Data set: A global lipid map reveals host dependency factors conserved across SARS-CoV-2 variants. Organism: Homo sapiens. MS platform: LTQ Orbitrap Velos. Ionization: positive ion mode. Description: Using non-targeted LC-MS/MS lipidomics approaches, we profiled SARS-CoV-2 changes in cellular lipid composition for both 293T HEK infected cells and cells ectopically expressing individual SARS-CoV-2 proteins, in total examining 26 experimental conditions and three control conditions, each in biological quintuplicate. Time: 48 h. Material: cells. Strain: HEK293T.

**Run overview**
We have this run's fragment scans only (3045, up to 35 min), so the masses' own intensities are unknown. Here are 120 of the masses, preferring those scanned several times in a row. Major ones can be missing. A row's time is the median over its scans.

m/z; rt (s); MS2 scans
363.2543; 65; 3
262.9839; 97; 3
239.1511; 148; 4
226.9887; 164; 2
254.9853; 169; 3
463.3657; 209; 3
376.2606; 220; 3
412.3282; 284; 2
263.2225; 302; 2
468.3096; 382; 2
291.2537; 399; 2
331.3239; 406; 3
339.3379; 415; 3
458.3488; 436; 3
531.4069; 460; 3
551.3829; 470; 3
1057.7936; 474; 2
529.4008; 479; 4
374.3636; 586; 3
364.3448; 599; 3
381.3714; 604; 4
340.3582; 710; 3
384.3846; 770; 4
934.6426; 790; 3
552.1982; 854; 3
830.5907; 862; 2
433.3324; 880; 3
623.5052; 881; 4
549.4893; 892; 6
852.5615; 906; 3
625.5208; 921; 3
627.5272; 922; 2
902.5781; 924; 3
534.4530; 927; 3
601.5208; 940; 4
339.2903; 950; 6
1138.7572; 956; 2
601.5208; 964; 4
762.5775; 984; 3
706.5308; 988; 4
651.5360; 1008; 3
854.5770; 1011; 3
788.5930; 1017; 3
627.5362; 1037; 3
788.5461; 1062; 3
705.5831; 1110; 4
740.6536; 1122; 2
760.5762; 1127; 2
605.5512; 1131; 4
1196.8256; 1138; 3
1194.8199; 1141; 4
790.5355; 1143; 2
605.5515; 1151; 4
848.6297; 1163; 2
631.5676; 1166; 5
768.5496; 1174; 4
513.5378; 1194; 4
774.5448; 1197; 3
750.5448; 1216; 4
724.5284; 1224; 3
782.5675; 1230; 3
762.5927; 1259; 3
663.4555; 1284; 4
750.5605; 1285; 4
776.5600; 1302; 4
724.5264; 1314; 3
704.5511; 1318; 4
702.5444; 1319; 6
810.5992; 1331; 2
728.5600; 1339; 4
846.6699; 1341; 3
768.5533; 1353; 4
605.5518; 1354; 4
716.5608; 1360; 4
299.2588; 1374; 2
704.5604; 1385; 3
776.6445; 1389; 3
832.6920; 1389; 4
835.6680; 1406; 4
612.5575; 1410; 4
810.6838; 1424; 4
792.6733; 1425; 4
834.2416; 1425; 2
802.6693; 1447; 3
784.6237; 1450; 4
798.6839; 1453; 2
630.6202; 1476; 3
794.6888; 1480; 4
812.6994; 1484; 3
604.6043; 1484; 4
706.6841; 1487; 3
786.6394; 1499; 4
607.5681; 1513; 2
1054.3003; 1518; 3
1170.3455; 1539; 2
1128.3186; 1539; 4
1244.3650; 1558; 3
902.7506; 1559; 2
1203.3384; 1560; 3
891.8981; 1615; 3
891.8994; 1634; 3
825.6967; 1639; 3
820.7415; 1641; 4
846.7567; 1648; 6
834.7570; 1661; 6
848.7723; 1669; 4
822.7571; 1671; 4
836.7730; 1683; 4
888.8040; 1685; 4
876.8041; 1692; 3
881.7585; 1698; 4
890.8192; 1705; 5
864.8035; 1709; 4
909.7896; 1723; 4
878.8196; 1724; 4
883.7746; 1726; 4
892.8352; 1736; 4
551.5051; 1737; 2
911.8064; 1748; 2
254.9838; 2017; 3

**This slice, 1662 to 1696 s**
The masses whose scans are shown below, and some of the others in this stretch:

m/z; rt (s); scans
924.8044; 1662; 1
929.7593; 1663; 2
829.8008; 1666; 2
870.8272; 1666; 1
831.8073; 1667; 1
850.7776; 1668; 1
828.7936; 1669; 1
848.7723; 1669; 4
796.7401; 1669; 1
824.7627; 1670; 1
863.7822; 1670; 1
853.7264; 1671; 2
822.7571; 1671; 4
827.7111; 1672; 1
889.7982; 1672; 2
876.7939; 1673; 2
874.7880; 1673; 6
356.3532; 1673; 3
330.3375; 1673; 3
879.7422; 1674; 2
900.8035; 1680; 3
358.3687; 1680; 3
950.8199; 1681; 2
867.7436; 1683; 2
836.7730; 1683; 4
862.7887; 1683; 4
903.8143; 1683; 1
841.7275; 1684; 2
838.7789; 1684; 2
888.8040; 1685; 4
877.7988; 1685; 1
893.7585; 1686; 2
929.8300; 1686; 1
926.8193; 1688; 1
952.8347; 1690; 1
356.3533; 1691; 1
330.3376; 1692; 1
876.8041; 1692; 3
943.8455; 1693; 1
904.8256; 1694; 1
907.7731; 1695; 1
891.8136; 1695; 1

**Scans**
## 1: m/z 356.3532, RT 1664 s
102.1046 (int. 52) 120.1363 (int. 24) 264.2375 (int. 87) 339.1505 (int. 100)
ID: The ion is C22H46NO2+. Some main peaks are unassigned, so the spectrum may be mixed.

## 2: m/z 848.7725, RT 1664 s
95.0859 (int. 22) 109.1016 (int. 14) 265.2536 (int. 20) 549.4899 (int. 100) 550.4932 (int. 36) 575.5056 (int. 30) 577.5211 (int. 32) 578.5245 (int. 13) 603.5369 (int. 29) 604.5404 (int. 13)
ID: [M+NH4]+ of TG 50:2, C53H98O6 (rule-based lipid annotation). Sum composition; the individual chains are not resolved.
Assigned peaks:
603.5369 C39H71O4+
577.5211 C37H69O4+
575.5056 C37H67O4+
549.4899 C35H65O4+
265.2536 C18H33O+
109.1016 C8H13+
95.0859 C7H11+

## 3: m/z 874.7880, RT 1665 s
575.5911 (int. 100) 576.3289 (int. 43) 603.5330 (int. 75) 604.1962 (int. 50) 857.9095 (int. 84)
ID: Ion formula probably C55H104NO6+. Some main peaks are unassigned, so the spectrum may be mixed.

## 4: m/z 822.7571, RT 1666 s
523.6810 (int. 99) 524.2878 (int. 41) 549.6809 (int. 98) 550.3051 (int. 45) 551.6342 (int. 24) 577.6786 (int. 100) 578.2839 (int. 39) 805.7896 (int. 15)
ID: Ion formula probably C51H100NO6+.

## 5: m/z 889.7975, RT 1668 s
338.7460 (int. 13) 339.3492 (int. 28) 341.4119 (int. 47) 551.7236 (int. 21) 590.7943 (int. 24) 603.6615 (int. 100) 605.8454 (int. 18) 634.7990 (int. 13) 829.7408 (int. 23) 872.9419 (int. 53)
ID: Ion formula probably C55H105N2O6+. Another ion of the same compound would help confirm this.

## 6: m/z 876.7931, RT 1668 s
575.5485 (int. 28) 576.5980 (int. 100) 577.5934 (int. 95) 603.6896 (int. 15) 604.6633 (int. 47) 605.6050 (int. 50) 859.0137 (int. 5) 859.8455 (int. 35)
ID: Ion formula probably C55H104NO6+. The selected precursor is its M+2 isotope peak.

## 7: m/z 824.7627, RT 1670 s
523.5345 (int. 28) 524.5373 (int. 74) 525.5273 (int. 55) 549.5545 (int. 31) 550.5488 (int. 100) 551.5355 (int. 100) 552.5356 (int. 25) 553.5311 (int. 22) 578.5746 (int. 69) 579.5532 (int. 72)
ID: Ion formula probably C51H100NO6+. The selected precursor is its M+2 isotope peak.

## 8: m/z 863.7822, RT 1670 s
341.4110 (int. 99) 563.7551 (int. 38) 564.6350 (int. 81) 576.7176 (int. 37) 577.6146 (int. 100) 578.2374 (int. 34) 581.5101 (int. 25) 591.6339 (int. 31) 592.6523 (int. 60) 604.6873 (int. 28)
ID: Ion formula probably C53H103N2O6+. Another ion of the same compound would help confirm this.

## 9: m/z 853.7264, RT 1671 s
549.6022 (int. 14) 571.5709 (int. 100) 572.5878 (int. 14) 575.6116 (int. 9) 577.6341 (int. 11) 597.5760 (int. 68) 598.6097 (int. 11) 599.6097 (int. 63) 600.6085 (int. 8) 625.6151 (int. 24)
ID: Elutes with scan 2, and together they fit one molecule, C53H98O6, as [M+NH4]+ there and [M+Na]+ here. So this ion is probably C53H98NaO6+.

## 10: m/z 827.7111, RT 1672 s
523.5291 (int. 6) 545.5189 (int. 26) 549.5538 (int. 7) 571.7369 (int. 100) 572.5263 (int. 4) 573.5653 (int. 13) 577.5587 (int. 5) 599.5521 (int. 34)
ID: Ion formula probably C51H96NaO6+. This scan alone may not settle the call. Some main peaks are unassigned, so the spectrum may be mixed.

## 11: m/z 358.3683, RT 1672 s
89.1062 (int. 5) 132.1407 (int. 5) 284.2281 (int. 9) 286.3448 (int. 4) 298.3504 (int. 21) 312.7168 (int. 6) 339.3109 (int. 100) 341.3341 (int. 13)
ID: Ion formula probably C22H48NO2+. Some main peaks are unassigned, so the spectrum may be mixed.

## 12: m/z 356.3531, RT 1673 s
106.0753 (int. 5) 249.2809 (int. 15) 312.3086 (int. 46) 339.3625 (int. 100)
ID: The ion is C22H46NO2+.

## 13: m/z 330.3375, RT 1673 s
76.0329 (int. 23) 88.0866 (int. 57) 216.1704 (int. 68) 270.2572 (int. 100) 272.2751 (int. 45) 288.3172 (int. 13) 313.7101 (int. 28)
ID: The ion is C20H44NO2+. Some main peaks are unassigned, so the spectrum may be mixed.

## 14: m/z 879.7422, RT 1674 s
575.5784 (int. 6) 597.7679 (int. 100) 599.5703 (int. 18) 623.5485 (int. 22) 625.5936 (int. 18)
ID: The ion is C55H100NaO6+. This scan alone may not settle the call. Some main peaks are unassigned, so the spectrum may be mixed.

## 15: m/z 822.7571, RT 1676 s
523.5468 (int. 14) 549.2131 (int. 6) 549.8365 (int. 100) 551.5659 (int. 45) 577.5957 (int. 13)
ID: Ion formula probably C51H100NO6+. Some main peaks are unassigned, so the spectrum may be mixed.

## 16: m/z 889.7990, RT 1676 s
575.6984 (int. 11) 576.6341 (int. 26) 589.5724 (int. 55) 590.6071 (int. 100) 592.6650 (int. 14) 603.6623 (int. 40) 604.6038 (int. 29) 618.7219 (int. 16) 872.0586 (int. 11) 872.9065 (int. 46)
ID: Ion formula probably C55H105N2O6+. Another ion of the same compound would help confirm this.

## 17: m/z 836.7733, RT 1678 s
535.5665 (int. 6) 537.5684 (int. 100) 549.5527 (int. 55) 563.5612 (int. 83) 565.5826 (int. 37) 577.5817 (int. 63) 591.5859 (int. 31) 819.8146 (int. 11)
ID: The ion is C52H102NO6+. This scan alone may not settle the call.

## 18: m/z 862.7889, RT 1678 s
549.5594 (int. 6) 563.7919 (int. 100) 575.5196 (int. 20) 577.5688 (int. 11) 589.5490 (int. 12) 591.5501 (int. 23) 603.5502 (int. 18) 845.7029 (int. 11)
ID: Ion formula probably C54H104NO6+.

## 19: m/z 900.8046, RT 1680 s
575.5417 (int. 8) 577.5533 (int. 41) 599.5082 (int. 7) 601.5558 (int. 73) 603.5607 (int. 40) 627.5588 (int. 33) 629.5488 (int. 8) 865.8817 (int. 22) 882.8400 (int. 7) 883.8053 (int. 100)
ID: The ion is C57H106NO6+.

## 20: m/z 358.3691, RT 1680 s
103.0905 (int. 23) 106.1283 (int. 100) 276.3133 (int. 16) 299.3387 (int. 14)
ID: The ion is C22H48NO2+.

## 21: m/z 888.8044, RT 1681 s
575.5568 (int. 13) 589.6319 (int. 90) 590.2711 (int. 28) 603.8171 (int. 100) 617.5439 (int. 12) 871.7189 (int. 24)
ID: The ion is C56H106NO6+. This scan alone may not settle the call. Some main peaks are unassigned, so the spectrum may be mixed.

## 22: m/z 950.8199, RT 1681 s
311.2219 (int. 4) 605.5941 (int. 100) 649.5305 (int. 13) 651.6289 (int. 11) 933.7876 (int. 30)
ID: The ion is C61H108NO6+.

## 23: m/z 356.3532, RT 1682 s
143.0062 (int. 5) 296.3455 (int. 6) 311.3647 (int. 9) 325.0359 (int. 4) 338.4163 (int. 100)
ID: Ion formula probably C22H46NO2+. This scan alone may not settle the call. Some main peaks are unassigned, so the spectrum may be mixed.

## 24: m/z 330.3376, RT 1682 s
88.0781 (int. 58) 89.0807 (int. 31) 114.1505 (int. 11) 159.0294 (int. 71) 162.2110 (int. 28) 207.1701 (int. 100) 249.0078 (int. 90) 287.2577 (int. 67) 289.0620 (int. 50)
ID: Ion formula probably C20H44NO2+. Some main peaks are unassigned, so the spectrum may be mixed.

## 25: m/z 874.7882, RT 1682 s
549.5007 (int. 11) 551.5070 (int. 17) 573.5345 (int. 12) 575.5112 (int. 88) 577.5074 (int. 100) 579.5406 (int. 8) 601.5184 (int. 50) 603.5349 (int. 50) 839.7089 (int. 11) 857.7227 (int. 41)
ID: The ion is C55H104NO6+.

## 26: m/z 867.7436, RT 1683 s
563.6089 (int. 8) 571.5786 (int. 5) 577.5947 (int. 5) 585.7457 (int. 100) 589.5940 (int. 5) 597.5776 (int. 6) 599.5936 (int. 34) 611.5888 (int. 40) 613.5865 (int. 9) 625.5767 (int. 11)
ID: The ion is C54H100NaO6+. This scan alone may not settle the call.

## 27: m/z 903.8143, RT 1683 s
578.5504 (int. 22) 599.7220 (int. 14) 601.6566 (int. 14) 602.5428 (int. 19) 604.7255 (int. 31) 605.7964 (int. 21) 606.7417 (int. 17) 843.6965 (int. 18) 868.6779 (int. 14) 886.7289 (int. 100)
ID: Ion formula probably C56H107N2O6+. Another ion of the same compound would help confirm this.

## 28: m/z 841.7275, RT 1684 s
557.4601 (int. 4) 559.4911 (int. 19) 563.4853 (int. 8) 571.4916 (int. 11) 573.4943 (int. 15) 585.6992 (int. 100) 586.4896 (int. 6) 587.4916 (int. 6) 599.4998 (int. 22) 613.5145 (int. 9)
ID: The ion is C52H98NaO6+. This scan alone may not settle the call.

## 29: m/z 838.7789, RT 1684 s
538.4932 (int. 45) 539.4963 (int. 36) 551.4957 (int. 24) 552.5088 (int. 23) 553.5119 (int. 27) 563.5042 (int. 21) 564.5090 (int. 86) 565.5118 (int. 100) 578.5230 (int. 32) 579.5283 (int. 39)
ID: Ion formula probably C52H102NO6+. The selected precursor is its M+2 isotope peak.

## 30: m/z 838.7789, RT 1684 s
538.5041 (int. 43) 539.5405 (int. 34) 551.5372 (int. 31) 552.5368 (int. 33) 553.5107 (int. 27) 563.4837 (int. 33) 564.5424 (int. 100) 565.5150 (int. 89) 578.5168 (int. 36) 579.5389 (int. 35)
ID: Ion formula probably C52H102NO6+. The selected precursor is its M+2 isotope peak.

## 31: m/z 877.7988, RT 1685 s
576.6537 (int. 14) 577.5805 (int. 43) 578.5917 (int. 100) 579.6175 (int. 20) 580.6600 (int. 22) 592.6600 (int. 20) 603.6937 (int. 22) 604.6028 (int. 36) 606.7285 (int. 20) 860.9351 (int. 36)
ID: Ion formula probably C54H105N2O6+. This scan alone may not settle the call.

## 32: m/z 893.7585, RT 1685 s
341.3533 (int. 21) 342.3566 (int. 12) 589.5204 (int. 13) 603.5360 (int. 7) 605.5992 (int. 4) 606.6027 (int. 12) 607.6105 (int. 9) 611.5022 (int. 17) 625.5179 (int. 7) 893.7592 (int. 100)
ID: Ion formula probably C56H102NaO6+.

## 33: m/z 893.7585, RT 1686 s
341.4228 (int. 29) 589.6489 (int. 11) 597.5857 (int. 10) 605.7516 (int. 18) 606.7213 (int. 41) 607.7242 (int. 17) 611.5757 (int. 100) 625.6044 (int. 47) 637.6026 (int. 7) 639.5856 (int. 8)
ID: Ion formula probably C56H102NaO6+. This scan alone may not settle the call.

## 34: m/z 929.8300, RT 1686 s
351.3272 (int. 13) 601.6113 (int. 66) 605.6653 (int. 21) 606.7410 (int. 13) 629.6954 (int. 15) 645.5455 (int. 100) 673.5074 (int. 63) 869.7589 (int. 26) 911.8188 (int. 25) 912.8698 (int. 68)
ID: Ion formula probably C58H109N2O6+. Another ion of the same compound would help confirm this.

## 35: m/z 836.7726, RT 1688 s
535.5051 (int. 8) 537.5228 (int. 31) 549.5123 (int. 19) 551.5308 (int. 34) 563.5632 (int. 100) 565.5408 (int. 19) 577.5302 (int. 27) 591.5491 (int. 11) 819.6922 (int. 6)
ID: Ion formula probably C52H102NO6+. This scan alone may not settle the call. Confidence 0.83.

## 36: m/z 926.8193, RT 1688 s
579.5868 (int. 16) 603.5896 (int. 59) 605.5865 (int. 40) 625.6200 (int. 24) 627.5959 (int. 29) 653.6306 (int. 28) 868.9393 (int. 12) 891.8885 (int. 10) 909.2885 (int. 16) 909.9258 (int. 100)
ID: Ion formula probably C59H108NO6+.

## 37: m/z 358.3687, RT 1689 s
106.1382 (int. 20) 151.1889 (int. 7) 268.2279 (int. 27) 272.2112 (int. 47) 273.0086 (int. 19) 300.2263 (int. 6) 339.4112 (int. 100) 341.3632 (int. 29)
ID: Ion formula probably C22H48NO2+.

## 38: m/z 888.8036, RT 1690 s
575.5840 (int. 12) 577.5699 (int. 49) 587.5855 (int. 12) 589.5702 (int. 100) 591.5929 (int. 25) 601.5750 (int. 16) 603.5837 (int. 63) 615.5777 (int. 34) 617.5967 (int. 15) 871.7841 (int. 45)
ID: Ion formula probably C56H106NO6+.

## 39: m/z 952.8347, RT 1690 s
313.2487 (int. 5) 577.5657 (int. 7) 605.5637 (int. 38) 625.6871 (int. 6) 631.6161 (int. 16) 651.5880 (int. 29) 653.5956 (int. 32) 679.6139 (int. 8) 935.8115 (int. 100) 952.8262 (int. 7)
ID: The ion is C61H110NO6+. Confidence 0.94. Class: Glycerolipids. This scan alone may not settle the call.
Assigned peaks:
952.8262 C61H110NO6+ (precursor)
935.8115 C61H107O6+ (loss of NH3)

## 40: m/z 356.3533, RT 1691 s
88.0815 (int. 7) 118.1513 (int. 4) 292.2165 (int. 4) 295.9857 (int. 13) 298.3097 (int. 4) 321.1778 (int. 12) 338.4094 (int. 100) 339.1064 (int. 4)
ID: The ion is C22H46NO2+. Some main peaks are unassigned, so the spectrum may be mixed.

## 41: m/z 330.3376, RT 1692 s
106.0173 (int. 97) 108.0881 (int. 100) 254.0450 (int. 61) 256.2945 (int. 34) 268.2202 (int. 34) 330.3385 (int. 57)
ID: Ion formula probably C20H44NO2+. Some main peaks are unassigned, so the spectrum may be mixed.

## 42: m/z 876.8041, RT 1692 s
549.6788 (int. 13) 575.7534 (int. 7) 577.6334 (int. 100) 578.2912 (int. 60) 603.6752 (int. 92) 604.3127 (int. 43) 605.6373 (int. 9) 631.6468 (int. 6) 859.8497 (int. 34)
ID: Ion formula probably C55H106NO6+.

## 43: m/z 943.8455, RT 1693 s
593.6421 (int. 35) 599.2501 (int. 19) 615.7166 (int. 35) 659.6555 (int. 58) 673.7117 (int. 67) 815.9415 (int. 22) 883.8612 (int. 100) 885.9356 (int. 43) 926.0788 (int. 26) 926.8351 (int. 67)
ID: Ion formula probably C59H111N2O6+. Another ion of the same compound would help confirm this.

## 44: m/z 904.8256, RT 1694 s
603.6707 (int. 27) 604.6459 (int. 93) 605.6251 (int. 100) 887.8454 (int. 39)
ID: Ion formula probably C57H108NO6+. The selected precursor is its M+2 isotope peak.

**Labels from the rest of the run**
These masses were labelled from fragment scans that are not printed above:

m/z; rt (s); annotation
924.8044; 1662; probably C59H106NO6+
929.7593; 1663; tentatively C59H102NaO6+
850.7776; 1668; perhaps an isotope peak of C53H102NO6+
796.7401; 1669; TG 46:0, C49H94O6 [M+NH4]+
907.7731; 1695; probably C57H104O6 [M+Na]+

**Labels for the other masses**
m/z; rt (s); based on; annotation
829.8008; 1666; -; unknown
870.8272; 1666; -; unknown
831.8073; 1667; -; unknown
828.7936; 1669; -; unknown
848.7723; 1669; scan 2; TG 50:2, C53H98O6 [M+NH4]+
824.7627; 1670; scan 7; perhaps an isotope peak of C51H100NO6+
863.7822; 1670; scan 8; tentatively C53H103N2O6+
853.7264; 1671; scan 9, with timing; probably [M+Na]+ of the molecule that gives 848.7723 (TG 50:2)
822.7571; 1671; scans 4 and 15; tentatively C51H100NO6+
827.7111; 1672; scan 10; tentatively C51H96NaO6+ (the spectrum may be mixed)
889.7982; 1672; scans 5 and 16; tentatively C55H105N2O6+
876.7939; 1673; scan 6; perhaps an isotope peak of C55H104NO6+
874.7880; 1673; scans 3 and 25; tentatively C55H104NO6+ (the spectrum may be mixed)
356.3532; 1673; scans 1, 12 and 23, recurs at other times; probably C22H46NO2+ (the spectrum may be mixed) (perhaps background, or a peak's tail)
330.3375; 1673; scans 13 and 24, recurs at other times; probably C20H44NO2+ (the spectrum may be mixed) (perhaps background, or a peak's tail)
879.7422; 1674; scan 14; probably C55H100NaO6+ (the spectrum may be mixed)
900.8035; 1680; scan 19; probably C57H106NO6+
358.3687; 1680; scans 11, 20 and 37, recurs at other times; tentatively C22H48NO2+ (the spectrum may be mixed) (perhaps background, or a peak's tail)
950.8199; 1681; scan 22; probably C61H108NO6+
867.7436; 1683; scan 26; probably C54H100NaO6+
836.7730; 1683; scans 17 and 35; probably C52H102NO6+
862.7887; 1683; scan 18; tentatively C54H104NO6+
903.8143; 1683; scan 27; tentatively C56H107N2O6+
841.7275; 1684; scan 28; probably C52H98NaO6+
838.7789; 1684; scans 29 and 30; perhaps an isotope peak of C52H102NO6+
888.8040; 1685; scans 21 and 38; probably C56H106NO6+ (the spectrum may be mixed)
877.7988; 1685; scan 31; tentatively C54H105N2O6+
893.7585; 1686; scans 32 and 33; tentatively C56H102NaO6+
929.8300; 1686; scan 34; tentatively C58H109N2O6+
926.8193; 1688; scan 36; tentatively C59H108NO6+
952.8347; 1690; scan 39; probably C61H110NO6+
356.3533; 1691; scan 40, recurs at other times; probably C22H46NO2+ (the spectrum may be mixed) (perhaps background, or a peak's tail)
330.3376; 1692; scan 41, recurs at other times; tentatively C20H44NO2+ (the spectrum may be mixed) (perhaps background, or a peak's tail)
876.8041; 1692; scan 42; tentatively C55H106NO6+
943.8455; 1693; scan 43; tentatively C59H111N2O6+
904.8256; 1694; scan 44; perhaps an isotope peak of C57H108NO6+
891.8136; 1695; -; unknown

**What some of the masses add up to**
- At 1669 s, 2 masses probably come from one molecule, TG 50:2 (C53H98O6): 848.7723 [M+NH4]+ and 853.7264 [M+Na]+.